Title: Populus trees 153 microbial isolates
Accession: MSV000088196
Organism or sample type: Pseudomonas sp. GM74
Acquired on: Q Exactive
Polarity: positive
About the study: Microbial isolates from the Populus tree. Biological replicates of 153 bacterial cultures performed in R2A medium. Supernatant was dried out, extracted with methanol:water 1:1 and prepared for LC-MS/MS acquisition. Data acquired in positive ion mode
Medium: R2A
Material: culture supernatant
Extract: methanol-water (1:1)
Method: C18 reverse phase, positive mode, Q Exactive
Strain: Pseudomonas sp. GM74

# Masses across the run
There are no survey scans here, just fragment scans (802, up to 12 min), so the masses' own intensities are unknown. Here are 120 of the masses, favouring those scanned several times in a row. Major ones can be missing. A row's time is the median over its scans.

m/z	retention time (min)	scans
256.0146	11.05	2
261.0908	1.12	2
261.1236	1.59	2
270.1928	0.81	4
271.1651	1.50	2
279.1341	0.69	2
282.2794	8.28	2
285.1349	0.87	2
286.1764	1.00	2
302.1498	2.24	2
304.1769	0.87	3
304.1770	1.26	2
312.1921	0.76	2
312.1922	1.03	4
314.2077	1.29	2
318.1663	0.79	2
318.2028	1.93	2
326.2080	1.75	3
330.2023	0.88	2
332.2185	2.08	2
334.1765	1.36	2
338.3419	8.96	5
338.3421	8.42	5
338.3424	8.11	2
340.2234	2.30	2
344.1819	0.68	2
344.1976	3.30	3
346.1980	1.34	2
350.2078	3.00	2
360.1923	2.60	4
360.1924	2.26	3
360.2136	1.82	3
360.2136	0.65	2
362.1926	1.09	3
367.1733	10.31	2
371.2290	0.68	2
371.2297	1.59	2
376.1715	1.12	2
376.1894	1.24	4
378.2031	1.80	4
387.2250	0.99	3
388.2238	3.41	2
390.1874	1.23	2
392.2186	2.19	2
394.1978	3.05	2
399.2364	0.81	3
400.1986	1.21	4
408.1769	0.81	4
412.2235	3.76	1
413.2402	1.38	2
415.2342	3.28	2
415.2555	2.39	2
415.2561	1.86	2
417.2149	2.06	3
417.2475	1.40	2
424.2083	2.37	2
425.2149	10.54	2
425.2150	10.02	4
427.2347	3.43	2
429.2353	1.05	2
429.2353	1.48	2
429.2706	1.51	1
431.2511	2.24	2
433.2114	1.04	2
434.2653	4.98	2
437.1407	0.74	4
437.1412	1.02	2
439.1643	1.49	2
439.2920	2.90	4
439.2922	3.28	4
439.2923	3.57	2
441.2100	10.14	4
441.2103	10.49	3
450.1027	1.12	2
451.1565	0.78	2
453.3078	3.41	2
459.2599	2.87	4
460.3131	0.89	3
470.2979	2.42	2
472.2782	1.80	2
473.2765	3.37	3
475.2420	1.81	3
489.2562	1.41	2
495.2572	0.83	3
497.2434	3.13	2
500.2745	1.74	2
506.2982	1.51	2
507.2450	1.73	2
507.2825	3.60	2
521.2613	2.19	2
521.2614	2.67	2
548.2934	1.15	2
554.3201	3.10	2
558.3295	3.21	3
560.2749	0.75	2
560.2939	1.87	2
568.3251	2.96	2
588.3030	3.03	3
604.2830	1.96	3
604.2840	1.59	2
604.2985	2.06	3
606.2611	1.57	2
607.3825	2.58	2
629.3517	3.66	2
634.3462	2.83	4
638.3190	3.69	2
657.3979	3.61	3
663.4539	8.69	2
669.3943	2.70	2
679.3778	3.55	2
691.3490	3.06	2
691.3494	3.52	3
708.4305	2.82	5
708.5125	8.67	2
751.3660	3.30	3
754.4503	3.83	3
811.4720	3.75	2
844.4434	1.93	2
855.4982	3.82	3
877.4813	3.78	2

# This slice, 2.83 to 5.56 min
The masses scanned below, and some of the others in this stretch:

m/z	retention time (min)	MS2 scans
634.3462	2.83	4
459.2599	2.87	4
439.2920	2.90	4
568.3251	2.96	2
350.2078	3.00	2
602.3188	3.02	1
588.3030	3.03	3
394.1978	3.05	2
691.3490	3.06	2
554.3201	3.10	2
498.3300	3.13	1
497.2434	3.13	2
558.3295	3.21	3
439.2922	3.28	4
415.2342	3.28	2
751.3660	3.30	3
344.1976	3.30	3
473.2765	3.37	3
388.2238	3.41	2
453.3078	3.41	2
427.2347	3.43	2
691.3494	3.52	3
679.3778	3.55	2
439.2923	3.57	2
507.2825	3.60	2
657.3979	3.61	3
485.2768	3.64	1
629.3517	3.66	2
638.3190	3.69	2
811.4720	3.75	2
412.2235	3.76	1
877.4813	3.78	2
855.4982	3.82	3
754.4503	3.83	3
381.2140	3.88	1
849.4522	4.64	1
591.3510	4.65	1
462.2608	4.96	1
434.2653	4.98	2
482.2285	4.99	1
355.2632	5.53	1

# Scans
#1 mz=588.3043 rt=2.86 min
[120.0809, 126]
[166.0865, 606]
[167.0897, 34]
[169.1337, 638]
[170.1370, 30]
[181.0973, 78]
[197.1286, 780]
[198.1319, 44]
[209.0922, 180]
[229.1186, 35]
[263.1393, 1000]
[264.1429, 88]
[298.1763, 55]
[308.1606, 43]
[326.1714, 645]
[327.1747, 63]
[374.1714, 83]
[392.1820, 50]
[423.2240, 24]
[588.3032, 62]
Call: Fragment formulas: 326.1714 C15H24N3O5+, 263.1393 C14H19N2O3+, 209.0922 C10H13N2O3+, 197.1286 C10H17N2O2+, 169.1337 C9H17N2O+, 166.0865 C9H12NO2+. [M+H]+ of C29H41N5O8; probably CC(C)C(NC(=O)C1CCCN1)C(=O)NC(CCC(=O)O)C(=O)N1CCCC1C(=O)NC(Cc1ccccc1)C(=O)O or a near isomer.

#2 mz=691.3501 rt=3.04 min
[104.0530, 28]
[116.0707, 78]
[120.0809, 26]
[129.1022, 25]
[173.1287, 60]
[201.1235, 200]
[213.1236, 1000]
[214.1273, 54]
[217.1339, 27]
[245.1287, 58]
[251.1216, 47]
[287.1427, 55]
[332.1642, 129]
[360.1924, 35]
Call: Assigned product ions: 251.1216 C13H19N2OS+, 245.1287 C14H17N2O2+, 213.1236 C10H17N2O3+, 201.1235 C9H17N2O3+, 173.1287 C8H17N2O2+, 116.0707 C5H10NO2+. Ion formula probably C33H51N6O8S+.

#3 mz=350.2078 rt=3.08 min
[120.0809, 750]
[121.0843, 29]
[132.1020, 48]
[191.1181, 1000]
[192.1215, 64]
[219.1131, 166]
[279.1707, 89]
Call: Fragments: 279.1707 C15H23N2O3+, 219.1131 C12H15N2O2+, 191.1181 C11H15N2O+, 132.1020 C6H14NO2+. [M+H]+ of C18H27N3O4; a weak lead is Ala-Phe-Leu, CC(C)CC(NC(=O)C(Cc1ccccc1)NC(=O)C(C)N)C(=O)O or something close to it.
Structure candidates for C18H27N3O4 [M+H]+, most likely first:
- Ala-Phe-Leu, CC(C)CC(NC(=O)C(Cc1ccccc1)NC(=O)C(C)N)C(=O)O 0.11
- Ala-Phe-Ile, CCC(C)C(NC(=O)C(Cc1ccccc1)NC(=O)C(C)N)C(=O)O 0.06
- other 0.83

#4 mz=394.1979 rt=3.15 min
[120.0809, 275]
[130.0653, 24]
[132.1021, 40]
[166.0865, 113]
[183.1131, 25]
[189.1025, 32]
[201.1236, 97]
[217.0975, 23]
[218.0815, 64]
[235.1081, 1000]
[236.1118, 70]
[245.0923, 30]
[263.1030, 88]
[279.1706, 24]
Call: Assigned ions: 263.1030 C13H15N2O4+, 235.1081 C12H15N2O3+, 218.0815 C12H12NO3+, 201.1236 C9H17N2O3+, 166.0865 C9H12NO2+. Likely formula C19H27N3O6 ([M+H]+, ion C19H28N3O6+).
Structure candidates for C19H27N3O6 [M+H]+, most likely first:
- Asp-Phe-Leu, CC(C)CC(NC(=O)C(Cc1ccccc1)NC(=O)C(N)CC(=O)O)C(=O)O 0.11
- Asp-Phe-Ile, CCC(C)C(NC(=O)C(Cc1ccccc1)NC(=O)C(N)CC(=O)O)C(=O)O 0.08
- other 0.81

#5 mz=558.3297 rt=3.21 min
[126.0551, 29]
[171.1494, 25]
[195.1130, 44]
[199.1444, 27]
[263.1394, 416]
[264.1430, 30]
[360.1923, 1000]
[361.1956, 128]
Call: Peaks explained: 360.1923 C19H26N3O4+, 263.1394 C14H19N2O3+, 195.1130 C10H15N2O2+. [M+H]+ of C29H43N5O6; probably CC(C)C(N)C(=O)NC(C(=O)N1CCCC1C(=O)N1CCCC1C(=O)NC(Cc1ccccc1)C(=O)O)C(C)C or a near isomer.

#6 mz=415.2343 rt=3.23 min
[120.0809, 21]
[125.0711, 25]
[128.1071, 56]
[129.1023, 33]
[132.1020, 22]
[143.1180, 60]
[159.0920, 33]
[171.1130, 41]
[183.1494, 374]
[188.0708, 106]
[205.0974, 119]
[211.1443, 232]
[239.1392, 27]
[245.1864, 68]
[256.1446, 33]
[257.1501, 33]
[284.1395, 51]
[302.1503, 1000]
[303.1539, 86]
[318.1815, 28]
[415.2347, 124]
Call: Fragment formulas: 302.1503 C16H20N3O3+, 211.1443 C11H19N2O2+, 205.0974 C11H13N2O2+, 183.1494 C10H19N2O+. Likely formula C22H30N4O4 ([M+H]+, ion C22H31N4O4+).
Structure candidates for C22H30N4O4 [M+H]+, most likely first:
- CC(C)CC(N)C(=O)N1CCCC1C(=O)NC(Cc1c[nH]c2ccccc12)C(=O)O 0.11
- CCC(C)C(N)C(=O)N1CCCC1C(=O)NC(Cc1c[nH]c2ccccc12)C(=O)O 0.06
- other 0.83

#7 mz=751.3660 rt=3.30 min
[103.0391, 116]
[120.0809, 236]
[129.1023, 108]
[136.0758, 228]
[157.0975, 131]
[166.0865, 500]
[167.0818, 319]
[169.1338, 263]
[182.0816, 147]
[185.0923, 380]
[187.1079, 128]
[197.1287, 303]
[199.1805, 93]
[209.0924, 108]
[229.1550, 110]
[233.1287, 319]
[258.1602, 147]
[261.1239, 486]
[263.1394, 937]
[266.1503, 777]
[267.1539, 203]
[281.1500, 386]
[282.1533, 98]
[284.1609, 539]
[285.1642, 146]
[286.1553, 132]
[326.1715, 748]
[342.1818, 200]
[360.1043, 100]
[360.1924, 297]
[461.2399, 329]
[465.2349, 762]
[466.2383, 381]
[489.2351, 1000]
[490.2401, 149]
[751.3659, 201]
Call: Fragments: 489.2351 C24H33N4O7+, 465.2349 C22H33N4O7+, 326.1715 C15H24N3O5+, 284.1609 C13H22N3O4+, 266.1503 C13H20N3O3+, 263.1394 C14H19N2O3+. [M+H]+ of C38H50N6O10; a weak lead is CC(C)C(NC(=O)C1CCCN1C(=O)C(N)Cc1ccc(O)cc1)C(=O)NC(CCC(=O)O)C(=O)N1CCCC1C(=O)NC(Cc1ccccc1)C(=O)O or something close to it. Class: Carboxylic acids and derivatives.
Structure candidates for C38H50N6O10 [M+H]+, most likely first:
- CC(C)C(NC(=O)C1CCCN1C(=O)C(N)Cc1ccc(O)cc1)C(=O)NC(CCC(=O)O)C(=O)N1CCCC1C(=O)NC(Cc1ccccc1)C(=O)O 0.22
- CC(C)C(NC(=O)C(N)Cc1ccc(O)cc1)C(=O)N1CCCC1C(=O)NC(CCC(=O)O)C(=O)N1CCCC1C(=O)NC(Cc1ccccc1)C(=O)O 0.05
- other 0.73

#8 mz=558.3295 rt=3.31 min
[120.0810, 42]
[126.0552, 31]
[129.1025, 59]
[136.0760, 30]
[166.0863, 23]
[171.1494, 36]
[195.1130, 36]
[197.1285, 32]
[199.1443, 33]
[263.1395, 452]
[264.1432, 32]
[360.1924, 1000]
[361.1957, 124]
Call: Fragments: 360.1924 C19H26N3O4+, 263.1395 C14H19N2O3+. [M+H]+ of C29H43N5O6; a weak lead is CC(C)C(N)C(=O)NC(C(=O)N1CCCC1C(=O)N1CCCC1C(=O)NC(Cc1ccccc1)C(=O)O)C(C)C or something close to it.

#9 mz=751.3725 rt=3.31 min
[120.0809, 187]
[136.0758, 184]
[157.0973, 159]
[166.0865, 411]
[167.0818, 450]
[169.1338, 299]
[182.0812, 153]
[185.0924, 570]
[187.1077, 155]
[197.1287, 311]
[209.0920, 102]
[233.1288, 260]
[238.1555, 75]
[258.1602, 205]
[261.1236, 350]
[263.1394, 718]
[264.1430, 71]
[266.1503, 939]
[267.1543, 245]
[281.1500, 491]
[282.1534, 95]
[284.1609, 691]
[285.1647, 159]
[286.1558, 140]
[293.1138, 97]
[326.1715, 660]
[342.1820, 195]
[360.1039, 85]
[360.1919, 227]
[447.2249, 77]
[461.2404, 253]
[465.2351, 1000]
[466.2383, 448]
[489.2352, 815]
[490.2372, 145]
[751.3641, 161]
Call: Small ions: 169.1338 C9H17N2O+, 167.0818 C8H11N2O2+, 157.0973 C7H13N2O2+, 136.0758 C8H10NO+. Tentative formulas, best first: C31H55N6O15+, score 0.09. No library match.

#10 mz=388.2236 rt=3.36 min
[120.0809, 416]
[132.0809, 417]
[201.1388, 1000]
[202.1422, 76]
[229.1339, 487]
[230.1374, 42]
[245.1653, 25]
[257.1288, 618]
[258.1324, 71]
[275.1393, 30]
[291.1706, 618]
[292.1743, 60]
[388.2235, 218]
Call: Peaks explained: 291.1706 C16H23N2O3+, 257.1288 C15H17N2O2+, 201.1388 C13H17N2+. Likely formula C21H29N3O4 ([M+H]+, ion C21H30N3O4+). Class: Carboxylic acids and derivatives.

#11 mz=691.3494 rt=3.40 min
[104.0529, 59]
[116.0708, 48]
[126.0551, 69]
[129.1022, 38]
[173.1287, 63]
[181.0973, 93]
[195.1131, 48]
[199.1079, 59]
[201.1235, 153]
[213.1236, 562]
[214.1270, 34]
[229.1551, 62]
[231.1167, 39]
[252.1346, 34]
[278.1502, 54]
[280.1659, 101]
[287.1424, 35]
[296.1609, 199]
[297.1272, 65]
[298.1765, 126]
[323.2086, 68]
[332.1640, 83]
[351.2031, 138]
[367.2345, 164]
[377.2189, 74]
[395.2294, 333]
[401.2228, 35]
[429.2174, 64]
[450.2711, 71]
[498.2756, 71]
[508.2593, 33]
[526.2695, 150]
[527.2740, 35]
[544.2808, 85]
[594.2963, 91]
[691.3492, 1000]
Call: Peaks explained: 395.2294 C19H31N4O5+, 213.1236 C10H17N2O3+. Ion formula probably C33H51N6O8S+.

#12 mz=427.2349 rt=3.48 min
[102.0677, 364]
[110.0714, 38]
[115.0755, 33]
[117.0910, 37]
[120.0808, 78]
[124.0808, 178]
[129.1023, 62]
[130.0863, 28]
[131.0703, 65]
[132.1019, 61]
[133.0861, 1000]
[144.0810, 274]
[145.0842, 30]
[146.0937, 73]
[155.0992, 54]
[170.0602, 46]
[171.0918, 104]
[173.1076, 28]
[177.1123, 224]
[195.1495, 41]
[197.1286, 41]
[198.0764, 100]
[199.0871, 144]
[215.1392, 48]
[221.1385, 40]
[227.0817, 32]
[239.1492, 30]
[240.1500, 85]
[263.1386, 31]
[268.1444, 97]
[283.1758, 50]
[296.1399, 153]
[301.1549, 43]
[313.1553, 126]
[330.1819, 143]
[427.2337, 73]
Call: Likely formula C23H30N4O4 ([M+H]+, ion C23H31N4O4+). This scan alone may not settle the call.

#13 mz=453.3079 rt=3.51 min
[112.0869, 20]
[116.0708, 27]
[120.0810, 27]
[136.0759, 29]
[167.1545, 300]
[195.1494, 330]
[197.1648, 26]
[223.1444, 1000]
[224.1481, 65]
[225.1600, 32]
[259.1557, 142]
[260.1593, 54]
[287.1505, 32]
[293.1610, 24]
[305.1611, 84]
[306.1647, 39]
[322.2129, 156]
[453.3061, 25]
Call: Assigned ions: 223.1444 C12H19N2O2+, 195.1494 C11H19N2O+, 167.1545 C10H19N2+. Ion formula probably C23H41N4O5+.

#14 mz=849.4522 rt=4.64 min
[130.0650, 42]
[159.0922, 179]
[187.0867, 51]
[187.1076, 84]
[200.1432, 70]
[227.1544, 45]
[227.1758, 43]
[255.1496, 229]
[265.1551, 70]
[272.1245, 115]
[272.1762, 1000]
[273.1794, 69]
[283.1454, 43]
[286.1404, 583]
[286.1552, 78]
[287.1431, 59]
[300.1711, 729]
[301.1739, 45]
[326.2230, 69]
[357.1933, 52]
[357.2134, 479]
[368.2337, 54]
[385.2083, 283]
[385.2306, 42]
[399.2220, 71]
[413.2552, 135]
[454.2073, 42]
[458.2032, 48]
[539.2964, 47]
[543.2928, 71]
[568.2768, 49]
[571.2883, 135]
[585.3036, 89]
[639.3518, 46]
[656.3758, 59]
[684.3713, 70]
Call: Assigned product ions: 300.1711 C17H22N3O2+, 272.1762 C16H22N3O+, 255.1496 C16H19N2O+. [M+H]+ of C43H60N8O10; a weak lead is CCC(C)C(NC(=O)C(N)Cc1c[nH]c2ccccc12)C(=O)NC(CC(C)C)C(=O)NCC(=O)NC(CC(=O)O)C(=O)NC(C(=O)NC(Cc1ccccc1)C(=O)O)C(C)C or something close to it.

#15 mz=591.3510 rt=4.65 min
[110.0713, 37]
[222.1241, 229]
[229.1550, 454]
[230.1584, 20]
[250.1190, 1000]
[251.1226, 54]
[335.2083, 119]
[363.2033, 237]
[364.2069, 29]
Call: Peaks explained: 250.1190 C12H16N3O3+, 229.1550 C11H21N2O3+. Ion formula probably C29H47N6O7+.

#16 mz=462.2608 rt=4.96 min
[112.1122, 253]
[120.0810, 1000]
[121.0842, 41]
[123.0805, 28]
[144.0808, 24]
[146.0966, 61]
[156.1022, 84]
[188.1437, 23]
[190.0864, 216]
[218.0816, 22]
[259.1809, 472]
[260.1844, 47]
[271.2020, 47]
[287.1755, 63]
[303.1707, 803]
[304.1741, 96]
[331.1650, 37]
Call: Precursor loses C8H13NO5 to 259.1809. Fragments: 303.1707 C17H23N2O3+, 259.1809 C16H23N2O+, 190.0864 C11H12NO2+, 112.1122 C7H14N+. Likely formula C24H35N3O6 ([M+H]+, ion C24H36N3O6+).

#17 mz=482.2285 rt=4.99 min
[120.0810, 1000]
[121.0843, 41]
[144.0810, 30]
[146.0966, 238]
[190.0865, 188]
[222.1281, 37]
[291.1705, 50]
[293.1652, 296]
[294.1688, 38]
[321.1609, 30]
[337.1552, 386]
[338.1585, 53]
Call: Fragment formulas: 337.1552 C20H21N2O3+, 293.1652 C19H21N2O+. Likely formula C26H31N3O6 ([M+H]+, ion C26H32N3O6+).

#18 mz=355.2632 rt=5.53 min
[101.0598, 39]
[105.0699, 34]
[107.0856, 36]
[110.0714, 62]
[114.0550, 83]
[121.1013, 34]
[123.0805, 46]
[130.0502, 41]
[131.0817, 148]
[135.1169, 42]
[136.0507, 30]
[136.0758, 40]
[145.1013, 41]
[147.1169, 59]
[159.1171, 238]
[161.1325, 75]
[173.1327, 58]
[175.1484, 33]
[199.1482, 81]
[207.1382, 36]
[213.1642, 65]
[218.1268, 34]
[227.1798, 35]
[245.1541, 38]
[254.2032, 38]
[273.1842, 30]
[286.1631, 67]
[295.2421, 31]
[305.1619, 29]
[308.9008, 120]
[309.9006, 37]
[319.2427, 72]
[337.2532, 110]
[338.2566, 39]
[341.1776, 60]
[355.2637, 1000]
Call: Precursor loses H2O to 337.2532, 2 H2O to 319.2427, C2H4O2 to 295.2421. Assigned ions: 337.2532 C24H33O+, 319.2427 C24H31+, 213.1642 C16H21+, 199.1482 C15H19+, 161.1325 C12H17+, 159.1171 C12H15+. Likely formula C24H38O4 ([M+H-2H2O]+, ion C24H35O2+). Class: Steroids and steroid derivatives.

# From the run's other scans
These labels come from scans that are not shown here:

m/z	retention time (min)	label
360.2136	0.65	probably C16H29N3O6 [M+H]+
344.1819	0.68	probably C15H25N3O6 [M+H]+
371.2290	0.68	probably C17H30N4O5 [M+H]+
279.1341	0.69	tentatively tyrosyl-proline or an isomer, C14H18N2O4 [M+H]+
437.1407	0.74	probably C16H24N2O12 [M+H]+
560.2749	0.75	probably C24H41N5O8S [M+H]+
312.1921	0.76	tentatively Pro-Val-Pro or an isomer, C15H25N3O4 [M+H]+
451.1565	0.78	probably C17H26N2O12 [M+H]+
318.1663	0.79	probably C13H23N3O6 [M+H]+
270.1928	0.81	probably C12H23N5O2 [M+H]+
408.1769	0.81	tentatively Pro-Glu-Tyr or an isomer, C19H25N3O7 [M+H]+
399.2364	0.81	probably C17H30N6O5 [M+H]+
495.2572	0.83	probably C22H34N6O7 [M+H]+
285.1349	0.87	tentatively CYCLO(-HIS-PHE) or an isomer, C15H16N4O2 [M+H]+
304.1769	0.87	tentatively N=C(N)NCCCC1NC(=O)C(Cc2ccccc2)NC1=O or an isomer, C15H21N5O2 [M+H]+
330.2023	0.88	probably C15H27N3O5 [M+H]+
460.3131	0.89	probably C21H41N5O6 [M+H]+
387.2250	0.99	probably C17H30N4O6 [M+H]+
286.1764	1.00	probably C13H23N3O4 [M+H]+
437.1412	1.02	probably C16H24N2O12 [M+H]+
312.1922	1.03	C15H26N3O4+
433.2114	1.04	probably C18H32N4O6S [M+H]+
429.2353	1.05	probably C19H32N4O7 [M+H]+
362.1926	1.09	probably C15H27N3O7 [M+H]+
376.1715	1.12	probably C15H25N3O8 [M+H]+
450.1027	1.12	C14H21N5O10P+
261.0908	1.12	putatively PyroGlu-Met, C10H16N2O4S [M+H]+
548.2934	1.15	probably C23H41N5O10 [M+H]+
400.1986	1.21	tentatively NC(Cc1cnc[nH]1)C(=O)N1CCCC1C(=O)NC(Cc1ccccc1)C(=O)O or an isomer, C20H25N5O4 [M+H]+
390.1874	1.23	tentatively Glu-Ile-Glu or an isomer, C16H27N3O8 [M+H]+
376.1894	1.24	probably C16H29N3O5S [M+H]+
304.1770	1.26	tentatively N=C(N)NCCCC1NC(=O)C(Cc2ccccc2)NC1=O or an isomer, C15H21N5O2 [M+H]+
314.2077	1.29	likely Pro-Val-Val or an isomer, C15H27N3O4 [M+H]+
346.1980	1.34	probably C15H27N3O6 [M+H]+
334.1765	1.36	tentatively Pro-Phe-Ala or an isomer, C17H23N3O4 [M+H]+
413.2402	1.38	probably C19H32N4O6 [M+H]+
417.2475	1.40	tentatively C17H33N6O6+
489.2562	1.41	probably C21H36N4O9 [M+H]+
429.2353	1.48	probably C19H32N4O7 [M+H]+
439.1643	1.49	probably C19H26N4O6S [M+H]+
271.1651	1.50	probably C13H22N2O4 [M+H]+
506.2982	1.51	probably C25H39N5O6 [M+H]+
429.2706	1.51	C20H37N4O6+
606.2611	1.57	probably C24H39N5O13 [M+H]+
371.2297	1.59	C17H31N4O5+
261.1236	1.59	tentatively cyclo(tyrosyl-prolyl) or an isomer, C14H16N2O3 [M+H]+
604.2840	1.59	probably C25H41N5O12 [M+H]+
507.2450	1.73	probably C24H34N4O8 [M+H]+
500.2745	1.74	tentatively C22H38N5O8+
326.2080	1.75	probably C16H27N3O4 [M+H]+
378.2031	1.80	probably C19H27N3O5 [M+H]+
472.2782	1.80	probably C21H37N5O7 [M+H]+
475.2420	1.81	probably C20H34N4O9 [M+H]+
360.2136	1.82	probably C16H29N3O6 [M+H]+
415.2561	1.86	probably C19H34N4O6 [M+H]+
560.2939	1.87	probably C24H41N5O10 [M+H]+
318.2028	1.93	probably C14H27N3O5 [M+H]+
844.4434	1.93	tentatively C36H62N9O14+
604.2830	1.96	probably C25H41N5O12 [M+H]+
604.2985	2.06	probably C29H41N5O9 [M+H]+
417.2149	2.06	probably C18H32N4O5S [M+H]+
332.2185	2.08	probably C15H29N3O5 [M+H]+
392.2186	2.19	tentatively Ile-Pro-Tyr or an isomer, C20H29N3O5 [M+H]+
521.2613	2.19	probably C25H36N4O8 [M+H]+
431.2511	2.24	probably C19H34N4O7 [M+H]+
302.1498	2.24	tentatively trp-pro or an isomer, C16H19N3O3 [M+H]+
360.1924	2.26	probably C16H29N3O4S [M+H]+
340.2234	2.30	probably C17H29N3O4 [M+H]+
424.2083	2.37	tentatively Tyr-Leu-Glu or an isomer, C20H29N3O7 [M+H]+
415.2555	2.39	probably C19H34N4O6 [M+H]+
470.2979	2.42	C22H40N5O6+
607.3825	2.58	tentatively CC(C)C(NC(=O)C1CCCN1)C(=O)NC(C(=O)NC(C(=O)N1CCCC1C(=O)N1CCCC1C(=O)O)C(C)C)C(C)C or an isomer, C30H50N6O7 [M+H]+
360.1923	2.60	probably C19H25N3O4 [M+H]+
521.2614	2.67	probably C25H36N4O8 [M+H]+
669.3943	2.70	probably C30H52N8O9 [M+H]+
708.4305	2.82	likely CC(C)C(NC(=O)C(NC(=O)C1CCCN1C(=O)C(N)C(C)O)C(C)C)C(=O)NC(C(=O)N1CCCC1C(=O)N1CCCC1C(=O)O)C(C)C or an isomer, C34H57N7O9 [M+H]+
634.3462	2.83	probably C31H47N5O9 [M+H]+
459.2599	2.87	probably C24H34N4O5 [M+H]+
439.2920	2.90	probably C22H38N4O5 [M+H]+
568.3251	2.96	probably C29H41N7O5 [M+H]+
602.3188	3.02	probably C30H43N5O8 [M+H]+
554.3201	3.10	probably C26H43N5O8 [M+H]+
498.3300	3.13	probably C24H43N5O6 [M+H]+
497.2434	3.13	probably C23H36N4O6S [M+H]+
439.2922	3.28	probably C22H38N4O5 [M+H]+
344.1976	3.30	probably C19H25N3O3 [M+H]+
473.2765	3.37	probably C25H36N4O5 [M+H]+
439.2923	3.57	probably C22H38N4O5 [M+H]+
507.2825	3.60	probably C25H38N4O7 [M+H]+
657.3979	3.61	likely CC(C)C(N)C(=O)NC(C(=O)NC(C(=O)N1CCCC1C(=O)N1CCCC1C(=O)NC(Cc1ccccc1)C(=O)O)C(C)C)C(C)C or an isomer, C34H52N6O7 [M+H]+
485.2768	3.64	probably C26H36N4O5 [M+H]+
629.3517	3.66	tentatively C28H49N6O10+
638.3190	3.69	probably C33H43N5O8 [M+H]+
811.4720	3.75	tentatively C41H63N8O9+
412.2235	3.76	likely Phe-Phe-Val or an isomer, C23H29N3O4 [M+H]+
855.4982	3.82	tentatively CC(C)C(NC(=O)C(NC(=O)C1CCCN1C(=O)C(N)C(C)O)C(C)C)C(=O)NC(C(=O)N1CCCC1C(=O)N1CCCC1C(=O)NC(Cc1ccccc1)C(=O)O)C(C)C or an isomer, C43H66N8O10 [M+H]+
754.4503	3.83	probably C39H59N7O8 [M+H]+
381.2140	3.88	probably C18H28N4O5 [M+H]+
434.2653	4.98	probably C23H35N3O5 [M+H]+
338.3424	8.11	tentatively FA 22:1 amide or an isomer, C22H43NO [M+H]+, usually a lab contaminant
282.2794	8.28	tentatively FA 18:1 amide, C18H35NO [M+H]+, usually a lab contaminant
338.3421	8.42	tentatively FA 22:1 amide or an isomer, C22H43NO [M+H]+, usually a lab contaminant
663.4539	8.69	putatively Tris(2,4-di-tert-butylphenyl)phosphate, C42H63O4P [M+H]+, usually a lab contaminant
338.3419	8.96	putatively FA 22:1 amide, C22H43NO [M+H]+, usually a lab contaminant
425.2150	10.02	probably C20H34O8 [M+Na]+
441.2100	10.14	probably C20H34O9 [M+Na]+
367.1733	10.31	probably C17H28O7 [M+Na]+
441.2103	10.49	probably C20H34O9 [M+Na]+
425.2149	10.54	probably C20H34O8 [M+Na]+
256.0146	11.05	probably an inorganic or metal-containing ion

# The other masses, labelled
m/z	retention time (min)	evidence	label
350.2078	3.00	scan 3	tentatively Ala-Phe-Leu or an isomer, C18H27N3O4 [M+H]+
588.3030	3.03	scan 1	likely CC(C)C(NC(=O)C1CCCN1)C(=O)NC(CCC(=O)O)C(=O)N1CCCC1C(=O)NC(Cc1ccccc1)C(=O)O or an isomer, C29H41N5O8 [M+H]+
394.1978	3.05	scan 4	probably C19H27N3O6 [M+H]+
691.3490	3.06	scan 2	tentatively C33H51N6O8S+
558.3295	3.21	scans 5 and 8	likely CC(C)C(N)C(=O)NC(C(=O)N1CCCC1C(=O)N1CCCC1C(=O)NC(Cc1ccccc1)C(=O)O)C(C)C or an isomer, C29H43N5O6 [M+H]+
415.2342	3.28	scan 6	probably C22H30N4O4 [M+H]+
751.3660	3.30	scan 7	tentatively CC(C)C(NC(=O)C1CCCN1C(=O)C(N)Cc1ccc(O)cc1)C(=O)NC(CCC(=O)O)C(=O)N1CCCC1C(=O)NC(Cc1ccccc1)C(=O)O or an isomer, C38H50N6O10 [M+H]+
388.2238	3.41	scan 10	probably C21H29N3O4 [M+H]+
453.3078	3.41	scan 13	tentatively C23H41N4O5+
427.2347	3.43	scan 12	probably C23H30N4O4 [M+H]+
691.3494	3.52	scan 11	tentatively C33H51N6O8S+
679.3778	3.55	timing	probably [M+Na]+ of the molecule that gives 657.3979 (C34H52N6O7)
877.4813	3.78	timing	probably [M+Na]+ of the molecule that gives 855.4982 (C43H66N8O10)
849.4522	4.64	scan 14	tentatively CCC(C)C(NC(=O)C(N)Cc1c[nH]c2ccccc12)C(=O)NC(CC(C)C)C(=O)NCC(=O)NC(CC(=O)O)C(=O)NC(C(=O)NC(Cc1ccccc1)C(=O)O)C(C)C or an isomer, C43H60N8O10 [M+H]+
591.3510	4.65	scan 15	tentatively C29H47N6O7+
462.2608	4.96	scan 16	probably C24H35N3O6 [M+H]+
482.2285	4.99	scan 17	probably C26H31N3O6 [M+H]+
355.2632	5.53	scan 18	probably C24H38O4 [M+H-2H2O]+
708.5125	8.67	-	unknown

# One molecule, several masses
- At 3.61 min, 2 masses probably come from one molecule, likely CC(C)C(N)C(=O)NC(C(=O)NC(C(=O)N1CCCC1C(=O)N1CCCC1C(=O)NC(Cc1ccccc1)C(=O)O)C(C)C)C(C)C or an isomer (C34H52N6O7): 657.3979 [M+H]+ and 679.3778 [M+Na]+.
- At 3.82 min, 2 masses probably come from one molecule, tentatively CC(C)C(NC(=O)C(NC(=O)C1CCCN1C(=O)C(N)C(C)O)C(C)C)C(=O)NC(C(=O)N1CCCC1C(=O)N1CCCC1C(=O)NC(Cc1ccccc1)C(=O)O)C(C)C or an isomer (C43H66N8O10): 855.4982 [M+H]+ and 877.4813 [M+Na]+.